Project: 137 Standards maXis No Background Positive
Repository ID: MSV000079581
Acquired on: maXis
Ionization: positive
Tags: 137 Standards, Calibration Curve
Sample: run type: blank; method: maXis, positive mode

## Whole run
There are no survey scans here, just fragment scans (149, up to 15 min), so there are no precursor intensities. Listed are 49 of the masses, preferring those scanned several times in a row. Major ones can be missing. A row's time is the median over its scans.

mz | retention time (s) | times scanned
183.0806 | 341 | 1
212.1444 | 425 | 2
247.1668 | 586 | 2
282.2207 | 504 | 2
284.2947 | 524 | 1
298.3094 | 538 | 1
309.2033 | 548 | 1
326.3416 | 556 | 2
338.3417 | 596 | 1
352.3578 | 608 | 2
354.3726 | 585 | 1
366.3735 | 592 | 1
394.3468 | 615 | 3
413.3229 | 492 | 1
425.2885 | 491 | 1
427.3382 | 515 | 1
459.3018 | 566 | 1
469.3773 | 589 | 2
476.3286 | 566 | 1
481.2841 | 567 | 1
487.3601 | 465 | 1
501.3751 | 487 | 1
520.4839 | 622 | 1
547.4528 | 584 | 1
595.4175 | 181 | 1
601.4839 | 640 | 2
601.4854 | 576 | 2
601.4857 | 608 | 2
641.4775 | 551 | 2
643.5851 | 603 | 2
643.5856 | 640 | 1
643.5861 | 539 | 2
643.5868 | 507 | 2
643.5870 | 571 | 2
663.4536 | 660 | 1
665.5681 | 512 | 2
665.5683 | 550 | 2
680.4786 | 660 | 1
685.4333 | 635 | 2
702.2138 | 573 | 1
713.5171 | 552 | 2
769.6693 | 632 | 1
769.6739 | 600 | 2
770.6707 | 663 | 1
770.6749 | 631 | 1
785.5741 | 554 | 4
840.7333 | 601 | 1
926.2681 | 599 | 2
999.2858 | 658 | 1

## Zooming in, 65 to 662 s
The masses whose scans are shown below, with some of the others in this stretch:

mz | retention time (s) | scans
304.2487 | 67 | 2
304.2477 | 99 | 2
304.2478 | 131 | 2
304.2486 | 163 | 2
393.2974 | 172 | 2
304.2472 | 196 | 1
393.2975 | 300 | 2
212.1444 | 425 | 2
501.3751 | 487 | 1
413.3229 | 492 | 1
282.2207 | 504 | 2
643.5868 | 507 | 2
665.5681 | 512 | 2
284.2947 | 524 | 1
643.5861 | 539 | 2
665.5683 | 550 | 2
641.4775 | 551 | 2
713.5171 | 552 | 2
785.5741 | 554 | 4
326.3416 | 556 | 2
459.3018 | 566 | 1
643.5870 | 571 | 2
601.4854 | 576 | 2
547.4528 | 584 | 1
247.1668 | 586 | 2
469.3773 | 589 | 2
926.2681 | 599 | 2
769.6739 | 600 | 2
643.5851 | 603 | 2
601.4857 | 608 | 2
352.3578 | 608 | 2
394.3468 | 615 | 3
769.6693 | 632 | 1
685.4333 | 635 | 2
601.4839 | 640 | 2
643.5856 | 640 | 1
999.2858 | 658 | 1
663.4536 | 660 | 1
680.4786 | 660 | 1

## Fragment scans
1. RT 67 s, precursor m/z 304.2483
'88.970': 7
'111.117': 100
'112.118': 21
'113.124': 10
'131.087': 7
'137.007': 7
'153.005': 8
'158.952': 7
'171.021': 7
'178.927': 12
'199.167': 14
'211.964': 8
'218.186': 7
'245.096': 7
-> Ion formula probably C16H34NO4+. Confidence 0.87.
Peak assignments: m/z 111.117 C8H15+

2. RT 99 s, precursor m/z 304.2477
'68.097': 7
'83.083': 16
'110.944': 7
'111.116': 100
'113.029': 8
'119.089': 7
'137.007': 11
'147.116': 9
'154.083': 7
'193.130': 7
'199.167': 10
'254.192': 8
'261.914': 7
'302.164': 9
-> Ion formula probably C16H34NO4+. Confidence 0.87.
Peak assignments: m/z 111.116 C8H15+; m/z 147.116 C11H15+

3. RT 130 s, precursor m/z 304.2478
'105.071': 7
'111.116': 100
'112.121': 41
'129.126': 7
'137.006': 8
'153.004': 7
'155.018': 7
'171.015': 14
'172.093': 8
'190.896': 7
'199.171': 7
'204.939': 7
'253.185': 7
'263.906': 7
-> Ion formula probably C16H34NO4+. Confidence 0.87.
Peak assignments: m/z 111.116 C8H15+; m/z 129.126 C8H17O+

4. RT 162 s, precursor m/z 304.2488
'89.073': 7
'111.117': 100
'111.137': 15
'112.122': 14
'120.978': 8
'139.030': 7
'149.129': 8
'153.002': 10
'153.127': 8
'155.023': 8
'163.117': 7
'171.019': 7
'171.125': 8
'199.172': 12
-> Ion formula probably C16H34NO4+. Confidence 0.73.
Ranked candidates for C16H30O4 [M+NH4]+: 2,2,4-Trimethyl-1,3-pentadienol diisobutyrate, CC(C)C(=O)OCC(C)(C)C(OC(=O)C(C)C)C(C)C (25%); 2,4,4-trimethylpentane-1,3-diyl bis(2-methylpropanoate), CC(C)C(=O)OCC(C)C(OC(=O)C(C)C)C(C)(C)C (4%); something else (71%)
Peak assignments: m/z 111.117 C8H15+; m/z 153.127 C10H17O+

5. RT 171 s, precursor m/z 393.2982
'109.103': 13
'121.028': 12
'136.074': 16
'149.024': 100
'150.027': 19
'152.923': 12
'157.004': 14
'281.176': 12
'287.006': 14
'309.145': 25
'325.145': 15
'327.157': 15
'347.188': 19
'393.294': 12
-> Ion formula probably C22H42NaO4+. This spectrum alone may not be enough to confirm it. Some main peaks are unassigned, so the spectrum may be mixed.

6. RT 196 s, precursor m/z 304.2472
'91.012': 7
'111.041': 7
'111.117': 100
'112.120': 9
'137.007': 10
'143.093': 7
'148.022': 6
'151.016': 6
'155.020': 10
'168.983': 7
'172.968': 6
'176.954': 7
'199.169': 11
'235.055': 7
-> Ion formula probably C16H34NO4+. Confidence 0.87.
Peak assignments: m/z 111.117 C8H15+; m/z 199.169 C12H23O2+

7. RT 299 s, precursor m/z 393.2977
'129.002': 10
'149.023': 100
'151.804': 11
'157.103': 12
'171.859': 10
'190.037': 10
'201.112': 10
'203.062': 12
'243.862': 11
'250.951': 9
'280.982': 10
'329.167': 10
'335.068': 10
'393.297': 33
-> Ion formula probably C22H42NaO4+. This spectrum alone may not be enough to confirm it.

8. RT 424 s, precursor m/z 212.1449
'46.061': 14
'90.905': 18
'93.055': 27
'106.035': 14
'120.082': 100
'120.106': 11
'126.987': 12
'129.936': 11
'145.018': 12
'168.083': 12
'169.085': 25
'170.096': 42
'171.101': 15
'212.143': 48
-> Unknown.

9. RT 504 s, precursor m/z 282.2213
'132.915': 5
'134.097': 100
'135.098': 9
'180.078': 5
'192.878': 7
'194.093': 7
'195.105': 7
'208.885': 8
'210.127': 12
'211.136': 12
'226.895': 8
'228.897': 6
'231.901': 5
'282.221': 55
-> [M+H]+ of C20H27N; probably DBDPA, CC(C)(C)c1ccc(Nc2ccc(C(C)(C)C)cc2)cc1 or a near isomer. Confidence 0.75. Class: Benzene and substituted derivatives.
Ranked candidates for C20H27N [M+H]+: DBDPA, CC(C)(C)c1ccc(Nc2ccc(C(C)(C)C)cc2)cc1 (43%); N-phenyl-4-(2,4,4-trimethylpentan-2-yl)aniline, CC(C)(C)CC(C)(C)c1ccc(Nc2ccccc2)cc1 (16%); something else (41%)
Peak assignments: m/z 134.097 C9H12N+; m/z 210.127 C15H16N+; m/z 211.136 C15H17N+•; m/z 282.221 C20H28N+ precursor

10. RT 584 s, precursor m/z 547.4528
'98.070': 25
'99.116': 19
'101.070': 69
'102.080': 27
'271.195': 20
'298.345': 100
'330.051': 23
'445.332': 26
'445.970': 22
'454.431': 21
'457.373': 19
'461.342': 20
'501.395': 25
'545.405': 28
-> Small ions: 101.070 C4H9N2O+, 99.116 C7H15+.

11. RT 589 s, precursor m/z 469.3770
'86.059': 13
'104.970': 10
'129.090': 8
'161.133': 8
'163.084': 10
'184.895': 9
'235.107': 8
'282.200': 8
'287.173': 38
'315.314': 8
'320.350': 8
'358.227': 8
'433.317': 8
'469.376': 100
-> Small ions: 161.133 C12H17+, 86.059 C4H8NO+.

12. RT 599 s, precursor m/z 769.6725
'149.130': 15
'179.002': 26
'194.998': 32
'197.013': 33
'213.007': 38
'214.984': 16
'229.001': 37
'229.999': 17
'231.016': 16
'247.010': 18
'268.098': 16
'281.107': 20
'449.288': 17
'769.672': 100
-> No annotation.

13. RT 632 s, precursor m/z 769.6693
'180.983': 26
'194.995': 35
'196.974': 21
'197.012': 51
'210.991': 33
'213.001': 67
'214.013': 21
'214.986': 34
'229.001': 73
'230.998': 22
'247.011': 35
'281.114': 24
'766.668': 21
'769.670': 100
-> Unassigned.

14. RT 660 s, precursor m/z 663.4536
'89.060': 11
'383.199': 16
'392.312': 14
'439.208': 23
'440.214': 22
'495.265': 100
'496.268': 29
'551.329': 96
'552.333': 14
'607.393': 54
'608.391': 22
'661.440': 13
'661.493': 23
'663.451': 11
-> Tentatively Tris(2,4-di-tert-butylphenyl)phosphate, CC(C)(C)c1ccc(OP(=O)(Oc2ccc(C(C)(C)C)cc2C(C)(C)C)Oc2ccc(C(C)(C)C)cc2C(C)(C)C)c(C(C)(C)C)c1 or a related isomer (C42H63O4P, [M+H]+). Confidence 0.58. Class: Organic phosphoric acids and derivatives.
Ranked candidates for C42H63O4P [M+H]+: Tris(2,4-di-tert-butylphenyl)phosphate, CC(C)(C)c1ccc(OP(=O)(Oc2ccc(C(C)(C)C)cc2C(C)(C)C)Oc2ccc(C(C)(C)C)cc2C(C)(C)C)c(C(C)(C)C)c1 (47%); something else (53%)
Peak assignments: m/z 495.265 C30H40O4P+; m/z 551.329 C34H48O4P+; m/z 607.393 C38H56O4P+; m/z 663.451 C42H64O4P+ precursor

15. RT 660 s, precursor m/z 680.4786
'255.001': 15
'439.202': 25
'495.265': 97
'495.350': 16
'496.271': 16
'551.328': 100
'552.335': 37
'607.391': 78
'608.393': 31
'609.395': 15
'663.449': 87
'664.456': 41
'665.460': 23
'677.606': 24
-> Elutes with scan 14, and the two masses fit one molecule, C42H63O4P, as [M+H]+ there and [M+NH4]+ here. Likely Tris(2,4-di-tert-butylphenyl)phosphate, CC(C)(C)c1ccc(OP(=O)(Oc2ccc(C(C)(C)C)cc2C(C)(C)C)Oc2ccc(C(C)(C)C)cc2C(C)(C)C)c(C(C)(C)C)c1 (C42H63O4P, [M+NH4]+). Confidence 0.78. Class: Organic phosphoric acids and derivatives.
Ranked candidates for C42H63O4P [M+NH4]+: Tris(2,4-di-tert-butylphenyl)phosphate, CC(C)(C)c1ccc(OP(=O)(Oc2ccc(C(C)(C)C)cc2C(C)(C)C)Oc2ccc(C(C)(C)C)cc2C(C)(C)C)c(C(C)(C)C)c1 (78%); something else (22%)
Peak assignments: m/z 439.202 C26H32O4P+; m/z 495.265 C30H40O4P+; m/z 496.271 C30H41O4P+•; m/z 551.328 C34H48O4P+; m/z 552.335 C34H49O4P+•; m/z 607.391 C38H56O4P+; m/z 663.449 C42H64O4P+; m/z 664.456 C42H65O4P+•

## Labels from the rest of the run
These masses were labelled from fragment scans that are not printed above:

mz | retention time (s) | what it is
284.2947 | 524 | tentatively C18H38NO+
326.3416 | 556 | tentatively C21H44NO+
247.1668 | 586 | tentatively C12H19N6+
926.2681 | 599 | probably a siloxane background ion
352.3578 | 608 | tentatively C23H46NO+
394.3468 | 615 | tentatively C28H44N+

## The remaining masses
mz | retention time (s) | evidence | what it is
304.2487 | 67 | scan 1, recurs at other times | tentatively C16H34NO4+ (perhaps background, or a peak's tail)
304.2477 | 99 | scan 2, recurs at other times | tentatively C16H34NO4+ (perhaps background, or a peak's tail)
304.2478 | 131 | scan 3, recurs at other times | tentatively C16H34NO4+ (perhaps background, or a peak's tail)
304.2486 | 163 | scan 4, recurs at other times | tentatively C16H34NO4+ (perhaps background, or a peak's tail)
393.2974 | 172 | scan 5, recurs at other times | tentatively C22H42NaO4+ (the spectrum may be mixed) (perhaps background, or a peak's tail)
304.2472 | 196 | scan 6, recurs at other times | tentatively C16H34NO4+ (perhaps background, or a peak's tail)
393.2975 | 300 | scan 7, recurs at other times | tentatively C22H42NaO4+ (perhaps background, or a peak's tail)
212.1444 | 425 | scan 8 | unassigned
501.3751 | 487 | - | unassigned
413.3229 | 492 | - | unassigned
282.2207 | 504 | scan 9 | likely DBDPA or an isomer, C20H27N [M+H]+, usually a lab contaminant
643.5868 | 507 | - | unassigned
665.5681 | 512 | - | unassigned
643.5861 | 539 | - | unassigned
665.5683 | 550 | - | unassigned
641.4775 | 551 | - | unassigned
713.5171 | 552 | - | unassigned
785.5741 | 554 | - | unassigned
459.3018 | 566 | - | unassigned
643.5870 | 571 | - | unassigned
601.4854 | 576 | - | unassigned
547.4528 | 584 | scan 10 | unassigned
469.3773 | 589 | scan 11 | unassigned
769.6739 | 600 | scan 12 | unassigned
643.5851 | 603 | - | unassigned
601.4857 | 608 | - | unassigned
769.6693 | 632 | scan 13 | unassigned
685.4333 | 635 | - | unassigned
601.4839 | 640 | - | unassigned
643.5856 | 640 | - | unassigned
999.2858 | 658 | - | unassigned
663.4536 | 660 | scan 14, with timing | probably [M+H]+ of the molecule that gives 680.4786 (likely Tris(2,4-di-tert-butylphenyl)phosphate), usually a lab contaminant
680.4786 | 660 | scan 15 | likely Tris(2,4-di-tert-butylphenyl)phosphate, C42H63O4P [M+NH4]+, usually a lab contaminant

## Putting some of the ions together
- At 660 s, 2 masses probably come from one molecule, likely Tris(2,4-di-tert-butylphenyl)phosphate (C42H63O4P), usually a lab contaminant: 680.4786 [M+NH4]+ and 663.4536 [M+H]+.